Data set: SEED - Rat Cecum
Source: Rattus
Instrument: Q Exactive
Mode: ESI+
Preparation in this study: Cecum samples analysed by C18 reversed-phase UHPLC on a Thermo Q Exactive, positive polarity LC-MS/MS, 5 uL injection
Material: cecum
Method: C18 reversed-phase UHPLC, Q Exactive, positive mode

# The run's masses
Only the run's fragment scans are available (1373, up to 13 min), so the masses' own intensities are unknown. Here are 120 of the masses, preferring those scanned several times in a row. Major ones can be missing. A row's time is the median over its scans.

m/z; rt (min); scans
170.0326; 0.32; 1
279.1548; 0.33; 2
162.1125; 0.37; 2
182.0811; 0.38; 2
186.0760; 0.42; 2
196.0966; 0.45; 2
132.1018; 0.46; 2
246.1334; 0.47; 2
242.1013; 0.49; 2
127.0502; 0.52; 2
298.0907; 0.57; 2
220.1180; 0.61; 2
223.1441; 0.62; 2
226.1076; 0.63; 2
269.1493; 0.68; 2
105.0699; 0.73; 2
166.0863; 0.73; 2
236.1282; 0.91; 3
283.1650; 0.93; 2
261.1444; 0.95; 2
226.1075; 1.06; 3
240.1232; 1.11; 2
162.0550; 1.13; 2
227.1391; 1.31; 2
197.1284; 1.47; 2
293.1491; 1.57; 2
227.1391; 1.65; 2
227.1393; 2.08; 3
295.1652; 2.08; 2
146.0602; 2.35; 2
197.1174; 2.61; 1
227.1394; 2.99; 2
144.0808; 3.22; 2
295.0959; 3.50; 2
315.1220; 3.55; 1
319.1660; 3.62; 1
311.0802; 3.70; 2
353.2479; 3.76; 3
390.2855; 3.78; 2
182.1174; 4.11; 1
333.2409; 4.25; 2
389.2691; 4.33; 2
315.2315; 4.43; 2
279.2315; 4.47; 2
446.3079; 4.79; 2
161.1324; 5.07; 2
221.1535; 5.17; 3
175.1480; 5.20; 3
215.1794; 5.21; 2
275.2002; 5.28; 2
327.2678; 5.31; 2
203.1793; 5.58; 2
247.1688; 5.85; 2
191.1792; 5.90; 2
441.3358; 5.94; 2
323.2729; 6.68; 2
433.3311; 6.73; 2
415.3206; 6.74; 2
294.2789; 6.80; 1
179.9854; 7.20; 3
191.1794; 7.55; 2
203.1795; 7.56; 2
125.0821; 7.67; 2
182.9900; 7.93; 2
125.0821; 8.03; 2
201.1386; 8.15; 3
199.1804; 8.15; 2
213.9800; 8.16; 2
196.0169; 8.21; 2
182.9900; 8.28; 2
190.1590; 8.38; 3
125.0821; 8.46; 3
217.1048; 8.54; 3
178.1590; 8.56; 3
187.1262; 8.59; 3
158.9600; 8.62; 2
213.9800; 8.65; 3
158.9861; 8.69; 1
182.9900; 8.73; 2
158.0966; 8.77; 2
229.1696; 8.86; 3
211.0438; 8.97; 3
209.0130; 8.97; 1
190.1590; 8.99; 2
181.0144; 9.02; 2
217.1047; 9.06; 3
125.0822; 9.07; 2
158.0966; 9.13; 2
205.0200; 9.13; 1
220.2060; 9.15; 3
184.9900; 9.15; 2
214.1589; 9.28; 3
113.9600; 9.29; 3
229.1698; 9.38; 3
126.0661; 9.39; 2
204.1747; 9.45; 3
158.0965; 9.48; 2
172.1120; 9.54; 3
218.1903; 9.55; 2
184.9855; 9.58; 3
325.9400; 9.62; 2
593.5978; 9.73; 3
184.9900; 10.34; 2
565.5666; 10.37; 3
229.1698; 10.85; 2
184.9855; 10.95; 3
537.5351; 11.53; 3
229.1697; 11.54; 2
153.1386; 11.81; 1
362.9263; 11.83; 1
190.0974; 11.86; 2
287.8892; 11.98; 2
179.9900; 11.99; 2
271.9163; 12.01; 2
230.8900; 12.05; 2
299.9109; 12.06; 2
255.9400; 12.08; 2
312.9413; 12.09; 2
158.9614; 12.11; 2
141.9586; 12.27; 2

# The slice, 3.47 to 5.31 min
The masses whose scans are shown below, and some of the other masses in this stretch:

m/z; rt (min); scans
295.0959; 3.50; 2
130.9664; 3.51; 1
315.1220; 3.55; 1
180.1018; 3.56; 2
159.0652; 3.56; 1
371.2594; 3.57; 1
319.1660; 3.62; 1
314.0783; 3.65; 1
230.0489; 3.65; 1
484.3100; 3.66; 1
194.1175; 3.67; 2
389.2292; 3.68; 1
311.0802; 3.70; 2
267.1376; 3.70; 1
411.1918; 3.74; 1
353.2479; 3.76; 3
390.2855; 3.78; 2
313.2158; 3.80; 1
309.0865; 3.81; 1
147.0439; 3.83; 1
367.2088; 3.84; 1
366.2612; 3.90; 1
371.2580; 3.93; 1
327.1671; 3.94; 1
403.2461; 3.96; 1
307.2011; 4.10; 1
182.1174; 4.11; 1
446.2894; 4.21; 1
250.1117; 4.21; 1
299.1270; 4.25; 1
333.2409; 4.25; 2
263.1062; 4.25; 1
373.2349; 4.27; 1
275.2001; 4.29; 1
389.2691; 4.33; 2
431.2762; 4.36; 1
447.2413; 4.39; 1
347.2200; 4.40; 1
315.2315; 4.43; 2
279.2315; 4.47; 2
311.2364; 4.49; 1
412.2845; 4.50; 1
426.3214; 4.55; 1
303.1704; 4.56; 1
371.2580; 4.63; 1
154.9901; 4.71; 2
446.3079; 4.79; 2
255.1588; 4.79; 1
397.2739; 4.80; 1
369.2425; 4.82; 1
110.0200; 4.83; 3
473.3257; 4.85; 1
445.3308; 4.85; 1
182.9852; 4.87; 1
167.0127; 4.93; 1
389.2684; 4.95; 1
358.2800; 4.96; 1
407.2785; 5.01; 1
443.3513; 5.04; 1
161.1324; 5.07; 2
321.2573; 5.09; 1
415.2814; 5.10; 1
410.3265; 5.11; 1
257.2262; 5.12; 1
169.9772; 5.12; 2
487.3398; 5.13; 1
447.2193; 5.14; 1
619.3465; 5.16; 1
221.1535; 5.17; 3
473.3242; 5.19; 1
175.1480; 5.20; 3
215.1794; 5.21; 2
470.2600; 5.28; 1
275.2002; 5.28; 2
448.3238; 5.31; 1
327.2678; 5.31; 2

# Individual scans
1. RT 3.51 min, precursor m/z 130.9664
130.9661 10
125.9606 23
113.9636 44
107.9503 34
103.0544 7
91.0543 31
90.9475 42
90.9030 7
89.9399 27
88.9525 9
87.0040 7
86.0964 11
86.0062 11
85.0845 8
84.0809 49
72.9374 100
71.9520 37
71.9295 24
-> Reads as inorganic or metal-containing ion. Confidence 0.80.

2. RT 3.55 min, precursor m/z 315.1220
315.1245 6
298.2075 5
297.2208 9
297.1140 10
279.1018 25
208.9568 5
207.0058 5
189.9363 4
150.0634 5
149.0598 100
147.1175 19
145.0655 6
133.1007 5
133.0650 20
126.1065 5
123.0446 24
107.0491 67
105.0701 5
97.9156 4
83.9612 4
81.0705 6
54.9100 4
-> C18H19O5+; most likely C18H18O5 as [M+H]+. No structure assigned. Confidence 0.96. Likely class: Furanoid lignans.
Peak assignments:
81.0705 C6H9+
105.0701 C8H9+
107.0491 C7H7O+
123.0446 C7H7O2+
133.0650 C9H9O+
133.1007 C10H13+
145.0655 C10H9O+
147.1175 C11H15+
149.0598 C9H9O2+
279.1018 C18H15O3+ (2 H2O lost)
315.1245 precursor
Structure candidates for C18H18O5 [M+H]+, most likely first:
4-Hydroxyenterolactone, O=C1OCC(Cc2cccc(O)c2)C1Cc1ccc(O)c(O)c1 0.23
4'-Hydroxyenterolactone, O=C1OCC(Cc2ccc(O)c(O)c2)C1Cc1cccc(O)c1 0.20
5-Hydroxyenterolactone, O=C1OCC(Cc2cccc(O)c2)C1Cc1cc(O)cc(O)c1 0.06
2'-Hydroxyenterolactone, O=C1OCC(Cc2cccc(O)c2O)C1Cc1cccc(O)c1 0.05
not listed 0.46

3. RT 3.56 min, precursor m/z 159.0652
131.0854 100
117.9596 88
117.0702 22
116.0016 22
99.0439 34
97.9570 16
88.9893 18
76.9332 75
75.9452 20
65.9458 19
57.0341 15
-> Best ion formula, uncertain: C7H11O4+. This scan alone may not settle the call.

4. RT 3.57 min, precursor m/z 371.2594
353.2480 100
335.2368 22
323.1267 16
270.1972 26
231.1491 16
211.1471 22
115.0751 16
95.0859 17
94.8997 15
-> Best ion formula, uncertain: C24H35O3+. Confidence 0.86. Likely class: Steroids and steroid derivatives. This scan alone may not settle the call.
Peak assignments:
95.0859 C7H11+
115.0751 C6H11O2+
211.1471 C16H19+
270.1972 C19H26O+•
335.2368 C24H31O+ (2 H2O lost)
353.2480 C24H33O2+ (H2O lost)

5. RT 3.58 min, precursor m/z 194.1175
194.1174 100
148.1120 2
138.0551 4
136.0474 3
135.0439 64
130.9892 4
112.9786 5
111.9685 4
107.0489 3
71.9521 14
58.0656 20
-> C11H16NO2+; most likely C11H16NO2 as [M]+. No structure assigned. Confidence 0.81.
Peak assignments:
58.0656 C3H8N+
107.0489 C7H7O+ (C4H9NO lost)
135.0439 C8H7O2+ (C3H9N lost)
138.0551 C7H8NO2+ (C4H8 lost)
194.1174 precursor
Structure candidates for C11H16NO2 [M]+, most likely first:
(4-carboxyphenyl)methyl-trimethylazanium, C[N+](C)(C)Cc1ccc(C(=O)O)cc1 0.48
(3-carboxyphenyl)methyl-trimethylazanium, C[N+](C)(C)Cc1cccc(C(=O)O)c1 0.03
not listed 0.49

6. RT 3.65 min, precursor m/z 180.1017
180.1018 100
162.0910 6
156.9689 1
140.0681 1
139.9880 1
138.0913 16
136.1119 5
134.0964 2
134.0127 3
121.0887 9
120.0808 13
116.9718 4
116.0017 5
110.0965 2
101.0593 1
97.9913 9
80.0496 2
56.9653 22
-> The ion is C10H14NO2+. Confidence 0.99.
Peak assignments:
80.0496 C5H6N+
110.0965 C7H12N+ (C3H2O2 lost)
120.0808 C8H10N+ (C2H4O2 lost)
121.0887 C8H11N+•
134.0964 C9H12N+ (CH2O2 lost)
136.1119 C9H14N+ (CO2 lost)
138.0913 C8H12NO+ (C2H2O lost)
162.0910 C10H12NO+ (H2O lost)
180.1018 precursor

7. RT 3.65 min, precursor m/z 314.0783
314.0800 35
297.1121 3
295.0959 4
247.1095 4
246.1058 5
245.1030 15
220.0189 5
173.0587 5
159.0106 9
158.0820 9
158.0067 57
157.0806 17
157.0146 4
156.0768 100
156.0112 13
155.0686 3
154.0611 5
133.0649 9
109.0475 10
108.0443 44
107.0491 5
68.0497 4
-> Fragments with one fitting formula: 156.0768 C6H10N3O2+, 108.0443 C6H6NO+.

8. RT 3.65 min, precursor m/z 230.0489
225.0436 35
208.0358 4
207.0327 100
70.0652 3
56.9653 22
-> Reads as siloxane background ion. Confidence 0.95.

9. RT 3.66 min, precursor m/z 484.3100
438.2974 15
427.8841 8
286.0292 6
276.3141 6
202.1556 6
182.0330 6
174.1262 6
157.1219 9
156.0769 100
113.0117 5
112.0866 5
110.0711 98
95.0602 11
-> Fragments with one fitting formula: 157.1219 C9H17O2+, 156.0769 C6H10N3O2+, 112.0866 C5H10N3+, 110.0711 C5H8N3+, 95.0602 C5H7N2+. Ranked ion formulas (unconfirmed): C21H43N5NaO6+ 0.08.

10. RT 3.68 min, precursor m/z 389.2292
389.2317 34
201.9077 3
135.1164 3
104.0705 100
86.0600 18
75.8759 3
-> Best ion formula, uncertain: C21H34NaO5+. This scan alone may not settle the call. Some main peaks are unassigned, so the spectrum may be mixed.

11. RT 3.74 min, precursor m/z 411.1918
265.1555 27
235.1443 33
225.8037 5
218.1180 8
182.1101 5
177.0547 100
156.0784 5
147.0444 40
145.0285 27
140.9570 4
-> Likely COc1cc(C=CC(=O)NCCCCNC(=O)C=Cc2ccc(O)cc2)ccc1O (C23H26N2O5, [M+H]+). Confidence 0.72. Likely class: Cinnamic acids and derivatives.
Peak assignments:
145.0285 C9H5O2+
147.0444 C9H7O2+ coumaroyl acylium
177.0547 C10H9O3+ feruloyl acylium
218.1180 C13H16NO2+
235.1443 C13H19N2O2+
265.1555 C14H21N2O3+
Structure candidates for C23H26N2O5 [M+H]+, most likely first:
COc1cc(C=CC(=O)NCCCCNC(=O)C=Cc2ccc(O)cc2)ccc1O 0.72
Coumaroyl feruloylputrescine, COc1cc(C=CC(=O)N(CCCCN)C(=O)C=Cc2ccc(O)cc2)ccc1O 0.04
not listed 0.24

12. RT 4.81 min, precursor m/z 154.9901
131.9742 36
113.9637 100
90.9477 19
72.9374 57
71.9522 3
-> Reads as inorganic or metal-containing ion. Confidence 0.80.

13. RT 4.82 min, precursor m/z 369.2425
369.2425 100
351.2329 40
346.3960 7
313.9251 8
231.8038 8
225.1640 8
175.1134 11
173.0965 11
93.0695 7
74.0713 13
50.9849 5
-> Best ion formula, uncertain: C24H33O3+. Confidence 0.83.
Peak assignments:
93.0695 C7H9+
173.0965 C12H13O+
225.1640 C17H21+
351.2329 C24H31O2+ (H2O lost)
369.2425 precursor
Structure candidates, most likely first:
12alpha-hydroxy-3-oxochola-4,6-dien-24-oate, CC(CCC(=O)O)C1CCC2C3C=CC4=CC(=O)CCC4(C)C3CC(O)C12C as [M+H-H2O]+ 0.22
CCC12CCC(=O)C=C1CCC1C2=CCC2(C)C1CCCC21CCC(=O)O1 as [M+H]+ 0.06
CC12CCC(=O)C=C1CCC1C2=CCC2(C)C1CCCCC21CCC(=O)O1 as [M+H]+ 0.05
CC(C=CC(=O)O)C1CCC2C3C=CC4=CC(=O)CCC4(C)C3CCC12C as [M+H]+ 0.04
not listed 0.63

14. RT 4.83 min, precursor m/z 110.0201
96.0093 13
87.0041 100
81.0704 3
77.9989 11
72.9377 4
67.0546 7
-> Reads as inorganic or metal-containing ion. This scan alone may not settle the call. Confidence 0.90.

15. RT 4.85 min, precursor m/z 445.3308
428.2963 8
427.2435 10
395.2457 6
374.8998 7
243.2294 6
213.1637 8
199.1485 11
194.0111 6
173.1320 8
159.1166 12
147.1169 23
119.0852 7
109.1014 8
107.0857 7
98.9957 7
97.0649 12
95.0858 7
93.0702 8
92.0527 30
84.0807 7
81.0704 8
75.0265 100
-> The ion is C28H45O4+. This scan alone may not settle the call. Some main peaks are unassigned, so the spectrum may be mixed.

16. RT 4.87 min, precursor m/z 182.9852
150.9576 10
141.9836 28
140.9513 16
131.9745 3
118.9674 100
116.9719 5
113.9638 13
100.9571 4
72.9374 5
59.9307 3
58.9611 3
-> Reads as inorganic or metal-containing ion. Confidence 0.80.

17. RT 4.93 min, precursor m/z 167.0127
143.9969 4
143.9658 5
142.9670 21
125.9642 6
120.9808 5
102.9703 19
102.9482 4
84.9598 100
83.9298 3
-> Reads as inorganic or metal-containing ion. Confidence 0.80.

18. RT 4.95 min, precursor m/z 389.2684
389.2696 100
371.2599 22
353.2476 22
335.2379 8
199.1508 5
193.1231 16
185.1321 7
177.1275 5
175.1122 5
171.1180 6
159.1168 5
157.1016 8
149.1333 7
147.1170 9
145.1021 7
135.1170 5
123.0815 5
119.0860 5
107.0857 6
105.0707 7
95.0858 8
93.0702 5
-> The ion is C24H37O4+. Confidence 1.00. Likely class: Steroids and steroid derivatives.
Peak assignments:
93.0702 C7H9+
95.0858 C7H11+
105.0707 C8H9+
107.0857 C8H11+
119.0860 C9H11+
135.1170 C10H15+
145.1021 C11H13+
147.1170 C11H15+
149.1333 C11H17+
157.1016 C12H13+
159.1168 C12H15+
175.1122 C12H15O+
177.1275 C12H17O+
185.1321 C14H17+
193.1231 C12H17O2+
335.2379 C24H31O+ (3 H2O lost)
353.2476 C24H33O2+ (2 H2O lost)
389.2696 precursor
Structure candidates for C24H36O4 [M+H]+, most likely first:
3beta-Hydroxy-11-oxo-5beta-chol-8-en-24-oic Acid, CC(CCC(=O)O)C1CCC2C3=C(C(=O)CC21C)C1(C)CCC(O)CC1CC3 0.18
3beta-Hydroxy-7-oxochol-5-en-24-oic Acid, CC(CCC(=O)O)C1CCC2C3C(=O)C=C4CC(O)CCC4(C)C3CCC12C 0.09
3,6-Diketocholanic acid, CC(CCC(=O)O)C1CCC2C3CC(=O)C4CC(=O)CCC4(C)C3CCC12C 0.04
not listed 0.69

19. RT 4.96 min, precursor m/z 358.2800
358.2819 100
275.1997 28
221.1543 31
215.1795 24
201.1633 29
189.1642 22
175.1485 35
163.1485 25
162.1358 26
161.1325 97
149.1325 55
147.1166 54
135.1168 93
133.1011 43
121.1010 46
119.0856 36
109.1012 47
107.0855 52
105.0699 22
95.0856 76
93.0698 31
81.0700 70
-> Fragments with one fitting formula: 149.1325 C11H17+, 147.1166 C11H15+, 135.1168 C10H15+, 133.1011 C10H13+, 121.1010 C9H13+, 119.0856 C9H11+, 109.1012 C8H13+, 107.0855 C8H11+, 105.0699 C8H9+, 95.0856 C7H11+, 93.0698 C7H9+, 81.0700 C6H9+.

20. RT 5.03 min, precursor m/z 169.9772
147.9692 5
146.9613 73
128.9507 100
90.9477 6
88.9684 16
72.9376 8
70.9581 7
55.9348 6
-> Reads as inorganic or metal-containing ion. Confidence 0.80.

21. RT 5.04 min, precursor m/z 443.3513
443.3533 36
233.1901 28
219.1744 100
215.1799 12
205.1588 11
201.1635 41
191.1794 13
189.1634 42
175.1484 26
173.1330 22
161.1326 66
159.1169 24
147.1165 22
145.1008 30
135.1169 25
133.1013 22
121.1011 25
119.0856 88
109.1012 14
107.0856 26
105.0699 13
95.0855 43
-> The ion is C29H47O3+. Confidence 1.00.
Peak assignments:
95.0855 C7H11+
105.0699 C8H9+
107.0856 C8H11+
109.1012 C8H13+
119.0856 C9H11+
121.1011 C9H13+
133.1013 C10H13+
135.1169 C10H15+
145.1008 C11H13+
147.1165 C11H15+
159.1169 C12H15+
161.1326 C12H17+
173.1330 C13H17+
175.1484 C13H19+
189.1634 C14H21+
191.1794 C14H23+
201.1635 C15H21+
205.1588 C14H21O+
215.1799 C16H23+
219.1744 C15H23O+
233.1901 C16H25O+
443.3533 precursor
Structure candidates for C29H46O3 [M+H]+, most likely first:
CC1(C)CCC2C(=O)CC3(C)C(=CCC4C5(C)CCC(O)C(C)(CO)C5CCC43C)C2C1 (in silico) 0.05
2alpha,3beta,23-trihydroxy-12,17-dien-28-norursane, CC1CCC2=C(C3=CCC4C5(C)CC(O)C(O)C(C)(CO)C5CCC4(C)C3(C)CC2)C1C 0.05
not listed 0.90

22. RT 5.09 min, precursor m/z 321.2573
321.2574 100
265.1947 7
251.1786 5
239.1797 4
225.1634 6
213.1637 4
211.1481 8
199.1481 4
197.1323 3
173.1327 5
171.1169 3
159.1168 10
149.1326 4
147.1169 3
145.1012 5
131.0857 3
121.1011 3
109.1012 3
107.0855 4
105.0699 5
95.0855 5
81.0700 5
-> Best ion formula, uncertain: C24H33+. This scan alone may not settle the call. Confidence 0.74.
Peak assignments:
81.0700 C6H9+
95.0855 C7H11+
105.0699 C8H9+
107.0855 C8H11+
109.1012 C8H13+
121.1011 C9H13+
131.0857 C10H11+
145.1012 C11H13+
147.1169 C11H15+
149.1326 C11H17+
159.1168 C12H15+
171.1169 C13H15+
173.1327 C13H17+
197.1323 C15H17+
199.1481 C15H19+
211.1481 C16H19+
213.1637 C16H21+
225.1634 C17H21+ (C7H12 lost)
239.1797 C18H23+ (C6H10 lost)
251.1786 C19H23+ (C5H10 lost)
265.1947 C20H25+ (C4H8 lost)
321.2574 precursor

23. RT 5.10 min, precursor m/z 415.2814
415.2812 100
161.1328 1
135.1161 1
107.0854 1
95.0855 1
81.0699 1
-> Tentatively ChenoDeoxyCholic acid, CC(CCC(=O)O)C1CCC2C3C(O)CC4CC(O)CCC4(C)C3CCC12C or a related isomer (C24H40O4, [M+Na]+). Confidence 0.52.
Peak assignments:
81.0699 C6H9+
95.0855 C7H11+
107.0854 C8H11+
135.1161 C10H15+
161.1328 C12H17+
415.2812 precursor
Structure candidates for C24H40O4 [M+Na]+, most likely first:
ChenoDeoxyCholic acid, CC(CCC(=O)O)C1CCC2C3C(O)CC4CC(O)CCC4(C)C3CCC12C 0.34
Deoxycholic acid, CC(CCC(=O)O)C1CCC2C3CCC4CC(O)CCC4(C)C3CC(O)C12C 0.09
Hyodeoxycholic acid, CC(CCC(=O)O)C1CCC2C3CC(O)C4CC(O)CCC4(C)C3CCC12C 0.04
not listed 0.53

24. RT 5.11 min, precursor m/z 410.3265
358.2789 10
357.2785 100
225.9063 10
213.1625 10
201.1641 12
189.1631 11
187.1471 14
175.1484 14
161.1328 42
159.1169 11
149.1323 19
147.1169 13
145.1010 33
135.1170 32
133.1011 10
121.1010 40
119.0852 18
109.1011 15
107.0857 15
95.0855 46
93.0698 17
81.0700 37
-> Comes out with scan 23, and together they fit one molecule, C24H40O4, as [M+Na]+ there and [M+NH4]+ here. Level 3: C24H40O4 | [M+NH4]+ | ChenoDeoxyCholic acid or isomer | CC(CCC(=O)O)C1CCC2C3C(O)CC4CC(O)CCC4(C)C3CCC12C Could also be Deoxycholic acid (CC(CCC(=O)O)C1CCC2C3CCC4CC(O)CCC4(C)C3CC(O)C12C). Compound class: Steroids and steroid derivatives.
Peak assignments:
81.0700 C6H9+
93.0698 C7H9+
95.0855 C7H11+
107.0857 C8H11+
109.1011 C8H13+
119.0852 C9H11+
121.1010 C9H13+
133.1011 C10H13+
135.1170 C10H15+
145.1010 C11H13+
147.1169 C11H15+
149.1323 C11H17+
159.1169 C12H15+
161.1328 C12H17+
175.1484 C13H19+
189.1631 C14H21+
201.1641 C15H21+
357.2785 C24H37O2+ (2 H2O + NH3 lost)

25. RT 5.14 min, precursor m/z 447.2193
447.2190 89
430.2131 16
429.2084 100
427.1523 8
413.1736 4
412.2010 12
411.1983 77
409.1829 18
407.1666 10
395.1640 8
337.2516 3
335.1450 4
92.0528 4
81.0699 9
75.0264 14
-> Precursor loses H2O to 429.2084, 2 H2O to 411.1983. Fragments with one fitting formula: 81.0699 C6H9+. Ranked ion formulas (unconfirmed): C25H35O5S+ 0.31.

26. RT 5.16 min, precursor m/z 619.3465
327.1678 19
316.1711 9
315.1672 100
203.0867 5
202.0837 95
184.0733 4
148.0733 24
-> Likely Stercobilinogen, CCC1C(=O)NC(Cc2[nH]c(Cc3[nH]c(CC4NC(=O)C(C)C4CC)c(C)c3CCC(=O)O)c(CCC(=O)O)c2C)C1C (C33H48N4O6, [M+Na]+). Confidence 0.77.
Peak assignments:
148.0733 C7H11NNaO+
202.0837 C10H13NNaO2+
327.1678 C17H24N2NaO3+
Structure candidates for C33H48N4O6 [M+Na]+, most likely first:
Stercobilinogen, CCC1C(=O)NC(Cc2[nH]c(Cc3[nH]c(CC4NC(=O)C(C)C4CC)c(C)c3CCC(=O)O)c(CCC(=O)O)c2C)C1C 0.77
not listed 0.23

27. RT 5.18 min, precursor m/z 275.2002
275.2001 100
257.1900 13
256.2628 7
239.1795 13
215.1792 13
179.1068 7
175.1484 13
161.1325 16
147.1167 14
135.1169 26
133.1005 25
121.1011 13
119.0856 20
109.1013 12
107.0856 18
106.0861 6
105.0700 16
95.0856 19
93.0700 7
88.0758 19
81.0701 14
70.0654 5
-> Precursor loses H2O to 257.1900, 2 H2O to 239.1795, C2H4O2 to 215.1792. Fragments with one fitting formula: 161.1325 C12H17+, 147.1167 C11H15+, 135.1169 C10H15+, 121.1011 C9H13+, 119.0856 C9H11+, 109.1013 C8H13+, 107.0856 C8H11+, 105.0700 C8H9+, 95.0856 C7H11+, 93.0700 C7H9+, 81.0701 C6H9+, 70.0654 C4H8N+.

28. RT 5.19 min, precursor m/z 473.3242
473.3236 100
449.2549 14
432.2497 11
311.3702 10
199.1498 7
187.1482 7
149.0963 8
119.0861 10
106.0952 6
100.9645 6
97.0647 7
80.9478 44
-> Best ion formula, uncertain: C29H45O5+. This scan alone may not settle the call.

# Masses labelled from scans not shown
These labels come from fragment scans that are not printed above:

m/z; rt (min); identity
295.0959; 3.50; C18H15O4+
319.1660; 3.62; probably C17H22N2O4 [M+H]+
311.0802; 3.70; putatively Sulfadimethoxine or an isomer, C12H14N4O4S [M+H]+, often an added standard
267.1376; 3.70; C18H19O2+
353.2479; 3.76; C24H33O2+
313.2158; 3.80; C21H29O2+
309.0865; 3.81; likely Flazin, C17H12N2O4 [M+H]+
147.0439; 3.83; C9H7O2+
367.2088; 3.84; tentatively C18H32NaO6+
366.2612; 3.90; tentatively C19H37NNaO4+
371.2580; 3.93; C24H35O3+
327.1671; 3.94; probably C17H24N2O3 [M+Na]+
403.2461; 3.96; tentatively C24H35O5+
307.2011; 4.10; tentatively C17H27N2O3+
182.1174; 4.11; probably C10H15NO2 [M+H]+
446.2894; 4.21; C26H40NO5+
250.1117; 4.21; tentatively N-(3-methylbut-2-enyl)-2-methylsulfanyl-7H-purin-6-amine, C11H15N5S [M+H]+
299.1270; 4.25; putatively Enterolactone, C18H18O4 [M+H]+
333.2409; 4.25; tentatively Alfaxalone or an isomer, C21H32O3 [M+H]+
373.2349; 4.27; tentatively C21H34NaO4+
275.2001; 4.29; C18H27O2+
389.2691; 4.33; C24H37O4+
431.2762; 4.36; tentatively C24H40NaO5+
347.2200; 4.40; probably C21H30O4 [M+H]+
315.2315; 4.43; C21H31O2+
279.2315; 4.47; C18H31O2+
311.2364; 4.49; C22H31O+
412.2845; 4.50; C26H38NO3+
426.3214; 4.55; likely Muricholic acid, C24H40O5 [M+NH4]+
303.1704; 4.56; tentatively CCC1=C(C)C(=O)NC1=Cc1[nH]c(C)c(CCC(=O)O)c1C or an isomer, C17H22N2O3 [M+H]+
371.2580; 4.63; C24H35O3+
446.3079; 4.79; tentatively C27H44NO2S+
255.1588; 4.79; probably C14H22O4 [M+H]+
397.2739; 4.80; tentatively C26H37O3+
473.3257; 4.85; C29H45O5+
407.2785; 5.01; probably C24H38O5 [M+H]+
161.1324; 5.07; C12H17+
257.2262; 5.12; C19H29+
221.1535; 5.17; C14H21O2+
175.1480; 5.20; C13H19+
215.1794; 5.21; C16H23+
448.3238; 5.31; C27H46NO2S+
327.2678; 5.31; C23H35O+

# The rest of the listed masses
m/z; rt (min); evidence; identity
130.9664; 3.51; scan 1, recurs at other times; probably an inorganic or metal-containing ion (perhaps background, or a peak's tail)
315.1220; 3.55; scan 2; probably C18H18O5 [M+H]+
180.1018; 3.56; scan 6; C10H14NO2+
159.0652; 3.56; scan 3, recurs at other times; tentatively C7H11O4+ (perhaps background, or a peak's tail)
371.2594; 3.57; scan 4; tentatively C24H35O3+
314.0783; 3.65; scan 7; unknown
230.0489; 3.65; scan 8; probably a siloxane background ion
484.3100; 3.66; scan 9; unknown
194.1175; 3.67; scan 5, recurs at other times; probably C11H16NO2 [M]+ (perhaps background, or a peak's tail)
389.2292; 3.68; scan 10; tentatively C21H34NaO5+ (the spectrum may be mixed)
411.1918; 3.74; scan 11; likely COc1cc(C=CC(=O)NCCCCNC(=O)C=Cc2ccc(O)cc2)ccc1O, C23H26N2O5 [M+H]+
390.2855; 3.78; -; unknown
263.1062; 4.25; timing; probably [M+H-2H2O]+ of the molecule that gives 299.1270 (putatively Enterolactone)
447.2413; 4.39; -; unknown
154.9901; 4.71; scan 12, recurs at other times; probably an inorganic or metal-containing ion (perhaps background, or a peak's tail)
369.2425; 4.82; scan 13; tentatively C24H33O3+
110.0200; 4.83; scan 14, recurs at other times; probably an inorganic or metal-containing ion (perhaps background, or a peak's tail)
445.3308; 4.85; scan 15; probably C28H45O4+ (the spectrum may be mixed)
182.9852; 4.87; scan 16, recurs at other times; probably an inorganic or metal-containing ion (perhaps background, or a peak's tail)
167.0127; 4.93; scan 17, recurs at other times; probably an inorganic or metal-containing ion (perhaps background, or a peak's tail)
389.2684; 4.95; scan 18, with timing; probably [M+H-H2O]+ of the molecule that gives 407.2785 (C24H38O5)
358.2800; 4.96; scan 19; unknown
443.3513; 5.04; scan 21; C29H47O3+
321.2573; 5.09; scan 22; tentatively C24H33+
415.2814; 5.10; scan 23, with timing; probably [M+Na]+ of the molecule that gives 410.3265 (tentatively ChenoDeoxyCholic acid or an isomer)
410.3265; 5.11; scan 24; tentatively ChenoDeoxyCholic acid or an isomer, C24H40O4 [M+NH4]+
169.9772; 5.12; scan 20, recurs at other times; probably an inorganic or metal-containing ion (perhaps background, or a peak's tail)
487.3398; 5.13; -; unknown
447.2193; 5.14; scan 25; unknown
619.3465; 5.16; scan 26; likely Stercobilinogen, C33H48N4O6 [M+Na]+
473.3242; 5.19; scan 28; tentatively C29H45O5+
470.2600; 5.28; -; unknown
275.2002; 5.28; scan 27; unknown

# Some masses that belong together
- At 4.25 min, 2 masses probably come from one molecule, putatively Enterolactone (C18H18O4): 299.1270 [M+H]+ and 263.1062 [M+H-2H2O]+.
- At 5.01 min, 2 masses probably come from one molecule, C24H38O5: 407.2785 [M+H]+ and 389.2684 [M+H-H2O]+.
- At 5.11 min, 2 masses probably come from one molecule, tentatively ChenoDeoxyCholic acid or an isomer (C24H40O4): 410.3265 [M+NH4]+ and 415.2814 [M+Na]+.